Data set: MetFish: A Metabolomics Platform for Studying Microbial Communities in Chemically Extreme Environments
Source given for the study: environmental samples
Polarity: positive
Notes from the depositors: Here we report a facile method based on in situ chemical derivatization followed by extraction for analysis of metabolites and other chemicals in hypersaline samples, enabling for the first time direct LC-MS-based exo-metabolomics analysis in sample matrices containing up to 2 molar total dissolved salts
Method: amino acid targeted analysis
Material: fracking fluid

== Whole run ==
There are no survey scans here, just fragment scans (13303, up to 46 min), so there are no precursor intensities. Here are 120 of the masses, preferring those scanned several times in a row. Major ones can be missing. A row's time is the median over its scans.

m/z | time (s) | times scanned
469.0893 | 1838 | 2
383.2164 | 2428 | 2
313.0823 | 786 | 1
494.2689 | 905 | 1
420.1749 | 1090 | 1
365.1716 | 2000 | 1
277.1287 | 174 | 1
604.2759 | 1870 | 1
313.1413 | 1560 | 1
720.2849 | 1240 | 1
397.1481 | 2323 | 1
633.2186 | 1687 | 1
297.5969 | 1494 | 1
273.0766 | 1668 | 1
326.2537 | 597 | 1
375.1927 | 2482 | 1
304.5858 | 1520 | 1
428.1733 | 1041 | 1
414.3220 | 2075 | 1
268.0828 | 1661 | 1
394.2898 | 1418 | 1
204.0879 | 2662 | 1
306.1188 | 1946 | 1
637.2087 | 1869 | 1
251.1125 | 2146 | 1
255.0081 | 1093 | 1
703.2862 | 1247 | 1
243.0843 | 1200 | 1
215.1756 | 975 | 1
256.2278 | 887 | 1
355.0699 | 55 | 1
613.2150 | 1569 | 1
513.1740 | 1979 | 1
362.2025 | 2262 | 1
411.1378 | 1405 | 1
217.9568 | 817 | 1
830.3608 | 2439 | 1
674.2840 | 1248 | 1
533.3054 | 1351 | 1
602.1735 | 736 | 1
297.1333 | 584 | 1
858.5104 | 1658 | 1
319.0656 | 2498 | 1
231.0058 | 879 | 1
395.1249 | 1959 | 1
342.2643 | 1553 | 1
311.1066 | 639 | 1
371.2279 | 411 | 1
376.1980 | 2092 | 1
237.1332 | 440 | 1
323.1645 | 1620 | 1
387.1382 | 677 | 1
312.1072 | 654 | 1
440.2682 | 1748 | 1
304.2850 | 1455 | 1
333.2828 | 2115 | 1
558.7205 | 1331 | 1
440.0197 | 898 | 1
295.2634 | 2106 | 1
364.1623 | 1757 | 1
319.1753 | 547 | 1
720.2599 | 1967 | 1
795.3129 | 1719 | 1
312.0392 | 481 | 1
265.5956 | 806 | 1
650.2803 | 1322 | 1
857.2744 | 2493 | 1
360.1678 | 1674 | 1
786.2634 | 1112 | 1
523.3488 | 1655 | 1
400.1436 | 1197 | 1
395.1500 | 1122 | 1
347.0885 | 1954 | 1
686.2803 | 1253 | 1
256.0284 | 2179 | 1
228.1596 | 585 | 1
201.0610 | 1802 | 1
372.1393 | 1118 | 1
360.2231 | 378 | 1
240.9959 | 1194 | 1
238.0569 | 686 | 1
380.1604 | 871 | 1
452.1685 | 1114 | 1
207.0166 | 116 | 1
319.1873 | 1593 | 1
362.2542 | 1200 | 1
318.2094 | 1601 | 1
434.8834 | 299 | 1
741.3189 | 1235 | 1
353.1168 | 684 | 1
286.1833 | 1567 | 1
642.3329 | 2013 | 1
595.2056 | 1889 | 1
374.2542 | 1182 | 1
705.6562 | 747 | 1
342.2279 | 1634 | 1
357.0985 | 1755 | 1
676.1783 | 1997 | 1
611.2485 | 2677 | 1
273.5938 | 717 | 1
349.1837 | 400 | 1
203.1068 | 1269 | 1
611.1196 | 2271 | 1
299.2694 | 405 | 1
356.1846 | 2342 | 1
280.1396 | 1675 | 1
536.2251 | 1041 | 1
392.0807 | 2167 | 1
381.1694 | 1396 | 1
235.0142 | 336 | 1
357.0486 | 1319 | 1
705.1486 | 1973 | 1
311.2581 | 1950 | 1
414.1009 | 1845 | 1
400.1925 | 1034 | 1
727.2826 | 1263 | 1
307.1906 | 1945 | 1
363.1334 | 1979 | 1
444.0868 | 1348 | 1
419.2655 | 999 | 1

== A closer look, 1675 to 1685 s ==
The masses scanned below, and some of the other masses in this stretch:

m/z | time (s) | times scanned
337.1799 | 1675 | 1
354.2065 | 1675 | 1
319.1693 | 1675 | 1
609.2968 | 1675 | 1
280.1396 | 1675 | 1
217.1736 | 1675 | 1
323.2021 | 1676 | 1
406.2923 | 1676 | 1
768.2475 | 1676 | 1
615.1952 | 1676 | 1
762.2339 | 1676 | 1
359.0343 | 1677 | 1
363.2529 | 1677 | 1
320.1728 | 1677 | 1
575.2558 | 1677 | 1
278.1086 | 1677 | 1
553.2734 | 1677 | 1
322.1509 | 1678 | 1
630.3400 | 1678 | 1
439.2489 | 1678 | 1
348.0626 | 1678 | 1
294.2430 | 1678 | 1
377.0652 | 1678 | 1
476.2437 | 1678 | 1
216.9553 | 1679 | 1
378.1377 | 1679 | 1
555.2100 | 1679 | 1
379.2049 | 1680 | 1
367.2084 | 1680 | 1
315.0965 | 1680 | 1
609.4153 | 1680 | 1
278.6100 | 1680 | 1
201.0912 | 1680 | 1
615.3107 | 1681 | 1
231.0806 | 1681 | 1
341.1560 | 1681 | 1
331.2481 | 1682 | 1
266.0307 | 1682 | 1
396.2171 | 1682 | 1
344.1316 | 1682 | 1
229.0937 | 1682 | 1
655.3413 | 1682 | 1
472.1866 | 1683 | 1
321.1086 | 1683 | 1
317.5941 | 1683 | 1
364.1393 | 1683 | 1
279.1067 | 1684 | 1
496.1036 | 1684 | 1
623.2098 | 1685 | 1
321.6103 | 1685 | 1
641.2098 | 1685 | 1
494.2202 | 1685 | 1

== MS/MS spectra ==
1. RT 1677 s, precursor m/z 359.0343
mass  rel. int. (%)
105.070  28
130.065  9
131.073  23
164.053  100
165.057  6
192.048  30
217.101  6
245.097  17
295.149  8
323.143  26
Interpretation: Likely formula C17H14N2OS3 ([M+H]+, ion C17H15N2OS3+). Class: Benzothiazoles.
Candidates for C17H14N2OS3 [M+H]+, with the chance of each:
- CC(Cn1c(=O)sc2ccccc21)Sc1nc2ccccc2s1 (in silico) 14%
- O=c1sc2ccccc2n1CCCSc1nc2ccccc2s1 (in silico) 6%
- other 80%
Peaks:
- 192.048 C10H10NOS+
- 164.053 C9H10NS+
- 131.073 C9H9N+•
- 130.065 C9H8N+
- 105.070 C8H9+

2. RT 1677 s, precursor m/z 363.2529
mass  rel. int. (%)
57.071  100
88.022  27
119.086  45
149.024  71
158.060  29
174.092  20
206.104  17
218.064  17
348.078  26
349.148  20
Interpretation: Tentative composition C22H35O4+.

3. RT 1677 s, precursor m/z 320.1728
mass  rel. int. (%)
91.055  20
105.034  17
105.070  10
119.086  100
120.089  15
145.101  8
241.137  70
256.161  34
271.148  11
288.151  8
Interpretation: Small ions: 145.101 C11H13+, 119.086 C9H11+, 105.070 C8H9+, 91.055 C7H7+. Formula: undetermined. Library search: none.

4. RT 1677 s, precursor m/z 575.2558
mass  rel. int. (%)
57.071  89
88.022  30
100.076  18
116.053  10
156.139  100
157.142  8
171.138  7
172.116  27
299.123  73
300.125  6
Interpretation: Ion C34H37F2N2O2S+; neutral C34H36F2N2O2S, RDBE 17; structure open.
Peaks:
- 172.116 C9H18NS+
- 171.138 C10H19O2+
- 156.139 C9H18NO+
- 116.053 C5H10NS+
- 100.076 C5H10NO+
- 88.022 C3H6NS+
- 57.071 C4H9+

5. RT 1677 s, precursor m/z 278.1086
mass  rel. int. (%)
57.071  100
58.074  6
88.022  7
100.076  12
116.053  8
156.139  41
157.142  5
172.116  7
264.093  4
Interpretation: Small ions: 57.071 C4H9+. Formula: undetermined. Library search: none.

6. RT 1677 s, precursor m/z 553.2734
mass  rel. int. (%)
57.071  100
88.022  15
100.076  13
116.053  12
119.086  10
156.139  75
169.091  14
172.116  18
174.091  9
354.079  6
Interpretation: Small ions: 119.086 C9H11+, 100.076 C5H10NO+, 57.071 C4H9+. Formula: undetermined. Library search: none.

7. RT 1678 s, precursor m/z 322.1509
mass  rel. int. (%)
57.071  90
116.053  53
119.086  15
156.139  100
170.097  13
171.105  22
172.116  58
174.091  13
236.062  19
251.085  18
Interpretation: Small ions: 119.086 C9H11+, 57.071 C4H9+. Formula: undetermined. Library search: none.

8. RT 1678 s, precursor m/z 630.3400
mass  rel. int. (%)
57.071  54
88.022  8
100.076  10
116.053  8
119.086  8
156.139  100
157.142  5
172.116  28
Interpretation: Small ions: 119.086 C9H11+, 100.076 C5H10NO+, 57.071 C4H9+. Formula: undetermined. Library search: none.

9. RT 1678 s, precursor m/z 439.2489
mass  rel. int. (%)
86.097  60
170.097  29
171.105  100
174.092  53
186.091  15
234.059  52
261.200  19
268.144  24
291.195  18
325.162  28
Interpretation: Small ions: 86.097 C5H12N+. Formula: undetermined. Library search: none.

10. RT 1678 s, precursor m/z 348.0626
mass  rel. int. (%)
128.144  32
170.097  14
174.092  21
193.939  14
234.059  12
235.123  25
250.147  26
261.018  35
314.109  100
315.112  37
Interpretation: Small ions: 128.144 C8H18N+. Formula: undetermined. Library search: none.

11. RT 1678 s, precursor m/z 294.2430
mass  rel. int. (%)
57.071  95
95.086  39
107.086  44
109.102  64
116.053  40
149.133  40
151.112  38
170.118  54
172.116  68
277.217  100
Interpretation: The ion is C18H32NO2+.
Peaks:
- 277.217 C18H29O2+
- 170.118 C9H16NO2+
- 151.112 C10H15O+
- 149.133 C11H17+
- 109.102 C8H13+
- 107.086 C8H11+
- 95.086 C7H11+
- 57.071 C4H9+

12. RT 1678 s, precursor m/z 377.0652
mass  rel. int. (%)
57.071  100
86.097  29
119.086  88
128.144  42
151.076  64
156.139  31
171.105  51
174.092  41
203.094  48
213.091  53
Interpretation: Small ions: 128.144 C8H18N+, 119.086 C9H11+, 86.097 C5H12N+, 57.071 C4H9+. Formula: undetermined. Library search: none.

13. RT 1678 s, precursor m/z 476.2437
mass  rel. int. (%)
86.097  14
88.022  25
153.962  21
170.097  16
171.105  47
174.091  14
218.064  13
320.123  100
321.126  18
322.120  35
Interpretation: Small ions: 86.097 C5H12N+. Formula: undetermined. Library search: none.

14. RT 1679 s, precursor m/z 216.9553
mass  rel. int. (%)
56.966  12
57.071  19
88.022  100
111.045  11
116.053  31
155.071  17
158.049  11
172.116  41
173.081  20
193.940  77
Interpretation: Formula: undetermined. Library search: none.

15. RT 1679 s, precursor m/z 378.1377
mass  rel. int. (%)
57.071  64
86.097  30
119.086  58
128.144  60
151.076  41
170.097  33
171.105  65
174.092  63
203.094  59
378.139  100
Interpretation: Ranked ion formulas (unconfirmed): C19H24NO5S+, score 0.75; C13H25NNaO10+, score 0.25. The first would be C19H23NO5S as [M+H]+. If C19H24NO5S+: fragments: 151.076 C9H11O2+, 128.144 C8H18N+, 119.086 C9H11+, 86.097 C5H12N+, 57.071 C4H9+. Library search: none.

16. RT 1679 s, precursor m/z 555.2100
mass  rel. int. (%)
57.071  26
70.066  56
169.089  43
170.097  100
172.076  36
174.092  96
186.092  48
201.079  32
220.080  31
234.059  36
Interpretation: Tentatively CN(C)c1cccc2c(S(=O)(=O)NCCCCNS(=O)(=O)c3cccc4c(N(C)C)cccc34)cccc12 or a related isomer (C28H34N4O4S2, [M+H]+).
Candidates for C28H34N4O4S2 [M+H]+, with the chance of each:
- CN(C)c1cccc2c(S(=O)(=O)NCCCCNS(=O)(=O)c3cccc4c(N(C)C)cccc34)cccc12 37%
- CN(C)c1cccc2c(S(=O)(=O)N(CCCCN)S(=O)(=O)c3cccc4c(N(C)C)cccc34)cccc12 6%
- other 57%
Peaks:
- 234.059 C12H12NO2S+
- 220.080 C12H14NOS+
- 201.079 C10H9N4O+
- 186.092 C12H12NO+
- 172.076 C11H10NO+
- 169.089 C12H11N+•
- 70.066 C4H8N+
- 57.071 C4H9+

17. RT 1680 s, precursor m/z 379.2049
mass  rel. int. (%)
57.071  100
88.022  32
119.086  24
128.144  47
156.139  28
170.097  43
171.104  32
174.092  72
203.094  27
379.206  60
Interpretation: Small ions: 128.144 C8H18N+, 119.086 C9H11+, 57.071 C4H9+. Ranked ion formulas (unconfirmed): C20H31N2O3S+, score 0.12. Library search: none.

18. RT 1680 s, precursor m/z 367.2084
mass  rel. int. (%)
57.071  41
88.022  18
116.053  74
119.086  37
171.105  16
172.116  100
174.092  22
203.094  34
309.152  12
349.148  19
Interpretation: Small ions: 119.086 C9H11+, 57.071 C4H9+. Formula: undetermined. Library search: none.

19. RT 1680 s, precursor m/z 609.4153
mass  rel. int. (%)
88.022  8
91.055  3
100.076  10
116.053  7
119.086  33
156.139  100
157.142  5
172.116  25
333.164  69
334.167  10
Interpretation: Small ions: 119.086 C9H11+, 100.076 C5H10NO+. Formula: undetermined. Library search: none.

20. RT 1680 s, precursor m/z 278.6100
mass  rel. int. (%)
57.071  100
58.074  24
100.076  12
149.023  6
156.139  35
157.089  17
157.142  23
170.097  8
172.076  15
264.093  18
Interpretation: Small ions: 57.071 C4H9+. Formula: undetermined. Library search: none.

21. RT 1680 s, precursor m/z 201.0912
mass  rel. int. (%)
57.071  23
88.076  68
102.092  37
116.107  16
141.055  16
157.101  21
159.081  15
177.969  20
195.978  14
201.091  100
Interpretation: Tentative composition C13H13O2+. The call may need more than this one scan.

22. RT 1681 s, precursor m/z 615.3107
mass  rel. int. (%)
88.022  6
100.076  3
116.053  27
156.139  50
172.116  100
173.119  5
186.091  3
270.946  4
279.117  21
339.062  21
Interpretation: Ranked ion formulas (unconfirmed): C33H47N2O7S+, score 0.19. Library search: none.

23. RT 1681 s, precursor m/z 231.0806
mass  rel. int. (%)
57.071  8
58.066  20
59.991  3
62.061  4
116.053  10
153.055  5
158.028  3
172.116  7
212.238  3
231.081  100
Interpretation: Small ions: 62.061 C2H8NO+, 58.066 C3H8N+, 57.071 C4H9+. Ranked ion formulas (unconfirmed): C9H15N2O3S+, score 0.21. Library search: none.

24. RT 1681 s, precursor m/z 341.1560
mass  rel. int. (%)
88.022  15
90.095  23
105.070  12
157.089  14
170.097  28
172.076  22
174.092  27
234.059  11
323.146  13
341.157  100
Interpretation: Losses from the precursor: H2O to 323.146. Small ions: 105.070 C8H9+. Formula: undetermined. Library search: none.

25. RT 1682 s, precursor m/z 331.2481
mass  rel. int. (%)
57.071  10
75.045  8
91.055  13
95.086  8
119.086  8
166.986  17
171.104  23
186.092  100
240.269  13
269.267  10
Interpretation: Small ions: 119.086 C9H11+, 95.086 C7H11+, 91.055 C7H7+, 75.045 C3H7O2+, 57.071 C4H9+. Formula: undetermined. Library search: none.

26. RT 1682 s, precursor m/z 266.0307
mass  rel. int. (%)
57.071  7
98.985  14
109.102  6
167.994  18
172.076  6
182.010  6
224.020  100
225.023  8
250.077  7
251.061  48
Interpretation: Tentative composition C12H12NO2S2+. The call may need more than this one scan.
Candidates for C12H11NO2S2 [M+H]+, with the chance of each:
- 3-(1,3-Benzothiazol-2-ylthio)pentane-2,4-dione, CC(=O)C(Sc1nc2ccccc2s1)C(C)=O 32%
- other 68%
Peaks:
- 224.020 C10H10NOS2+
- 182.010 C8H8NS2+
- 172.076 C11H10NO+
- 167.994 C7H6NS2+

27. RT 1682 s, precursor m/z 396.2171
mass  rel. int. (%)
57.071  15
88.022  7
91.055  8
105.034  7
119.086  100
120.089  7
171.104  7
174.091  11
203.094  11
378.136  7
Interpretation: Small ions: 119.086 C9H11+, 91.055 C7H7+, 57.071 C4H9+. Formula: undetermined. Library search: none.

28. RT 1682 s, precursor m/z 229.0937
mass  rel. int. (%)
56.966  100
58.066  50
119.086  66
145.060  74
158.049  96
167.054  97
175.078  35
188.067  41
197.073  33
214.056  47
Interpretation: Small ions: 119.086 C9H11+, 58.066 C3H8N+. Formula: undetermined. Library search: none.

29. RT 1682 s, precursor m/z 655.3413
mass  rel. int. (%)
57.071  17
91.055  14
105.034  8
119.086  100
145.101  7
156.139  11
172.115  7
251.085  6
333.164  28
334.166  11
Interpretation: Small ions: 145.101 C11H13+, 119.086 C9H11+, 91.055 C7H7+, 57.071 C4H9+. Formula: undetermined. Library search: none.

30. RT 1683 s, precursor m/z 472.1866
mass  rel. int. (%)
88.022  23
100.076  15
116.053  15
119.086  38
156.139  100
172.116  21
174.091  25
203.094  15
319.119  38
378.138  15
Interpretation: Small ions: 119.086 C9H11+, 100.076 C5H10NO+. Formula: undetermined. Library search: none.

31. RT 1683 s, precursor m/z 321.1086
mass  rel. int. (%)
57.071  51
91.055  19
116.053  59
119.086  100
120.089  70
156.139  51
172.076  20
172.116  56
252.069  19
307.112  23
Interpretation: Small ions: 119.086 C9H11+, 91.055 C7H7+, 57.071 C4H9+. Formula: undetermined. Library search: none.

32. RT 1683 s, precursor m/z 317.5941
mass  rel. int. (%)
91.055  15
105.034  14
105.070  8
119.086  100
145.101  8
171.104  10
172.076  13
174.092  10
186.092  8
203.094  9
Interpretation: Small ions: 105.070 C8H9+, 91.055 C7H7+. Formula: undetermined. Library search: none.

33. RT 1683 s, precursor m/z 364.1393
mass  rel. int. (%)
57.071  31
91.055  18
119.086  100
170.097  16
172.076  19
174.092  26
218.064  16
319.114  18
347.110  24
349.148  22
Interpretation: Tentative composition C18H22NO7+.
Peaks:
- 172.076 C11H10NO+
- 119.086 C9H11+
- 91.055 C7H7+
- 57.071 C4H9+

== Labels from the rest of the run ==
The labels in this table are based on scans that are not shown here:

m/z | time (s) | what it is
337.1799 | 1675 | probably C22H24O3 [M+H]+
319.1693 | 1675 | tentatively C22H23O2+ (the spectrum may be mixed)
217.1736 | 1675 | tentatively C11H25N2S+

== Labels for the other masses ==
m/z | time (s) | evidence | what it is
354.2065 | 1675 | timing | probably [M+NH4]+ of the molecule that gives 337.1799 (C22H24O3)
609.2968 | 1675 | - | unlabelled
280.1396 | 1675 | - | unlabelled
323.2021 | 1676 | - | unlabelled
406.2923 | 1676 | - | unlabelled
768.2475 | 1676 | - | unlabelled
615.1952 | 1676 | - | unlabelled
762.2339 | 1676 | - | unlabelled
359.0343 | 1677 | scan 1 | probably C17H14N2OS3 [M+H]+
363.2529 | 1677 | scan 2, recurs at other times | tentatively C22H35O4+ (perhaps background, or a peak's tail)
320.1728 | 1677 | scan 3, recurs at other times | unlabelled (perhaps background, or a peak's tail)
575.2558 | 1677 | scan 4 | C34H37F2N2O2S+
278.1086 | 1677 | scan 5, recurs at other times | unlabelled (perhaps background, or a peak's tail)
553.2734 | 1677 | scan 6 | unlabelled
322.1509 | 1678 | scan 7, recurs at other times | unlabelled (perhaps background, or a peak's tail)
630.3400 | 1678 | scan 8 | unlabelled
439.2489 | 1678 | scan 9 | unlabelled
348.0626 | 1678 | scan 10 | unlabelled
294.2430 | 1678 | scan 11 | C18H32NO2+
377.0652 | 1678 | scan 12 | unlabelled
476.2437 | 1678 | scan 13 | unlabelled
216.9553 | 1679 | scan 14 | unlabelled
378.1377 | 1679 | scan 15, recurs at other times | unlabelled (perhaps background, or a peak's tail)
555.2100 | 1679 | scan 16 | tentatively CN(C)c1cccc2c(S(=O)(=O)NCCCCNS(=O)(=O)c3cccc4c(N(C)C)cccc34)cccc12 or an isomer, C28H34N4O4S2 [M+H]+
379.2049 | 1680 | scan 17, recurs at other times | unlabelled (perhaps background, or a peak's tail)
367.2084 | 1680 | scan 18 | unlabelled
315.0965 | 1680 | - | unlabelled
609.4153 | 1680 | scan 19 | unlabelled
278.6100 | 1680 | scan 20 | unlabelled
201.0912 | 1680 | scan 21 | tentatively C13H13O2+
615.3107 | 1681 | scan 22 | unlabelled
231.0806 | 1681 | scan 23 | unlabelled
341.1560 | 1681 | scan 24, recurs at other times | unlabelled (perhaps background, or a peak's tail)
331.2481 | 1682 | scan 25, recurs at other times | unlabelled (perhaps background, or a peak's tail)
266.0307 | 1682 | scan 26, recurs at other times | tentatively C12H12NO2S2+ (perhaps background, or a peak's tail)
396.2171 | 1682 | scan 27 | unlabelled
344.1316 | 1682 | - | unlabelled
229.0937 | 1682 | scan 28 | unlabelled
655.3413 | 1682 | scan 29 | unlabelled
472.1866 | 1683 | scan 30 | unlabelled
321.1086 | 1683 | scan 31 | unlabelled
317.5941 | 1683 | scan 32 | unlabelled
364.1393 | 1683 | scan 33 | tentatively C18H22NO7+
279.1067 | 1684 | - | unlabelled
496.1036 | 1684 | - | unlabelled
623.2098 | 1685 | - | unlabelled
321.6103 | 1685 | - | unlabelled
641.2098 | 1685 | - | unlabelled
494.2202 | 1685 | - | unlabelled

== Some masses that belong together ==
- At 1675 s, 2 masses probably come from one molecule, C22H24O3: 337.1799 [M+H]+ and 354.2065 [M+NH4]+.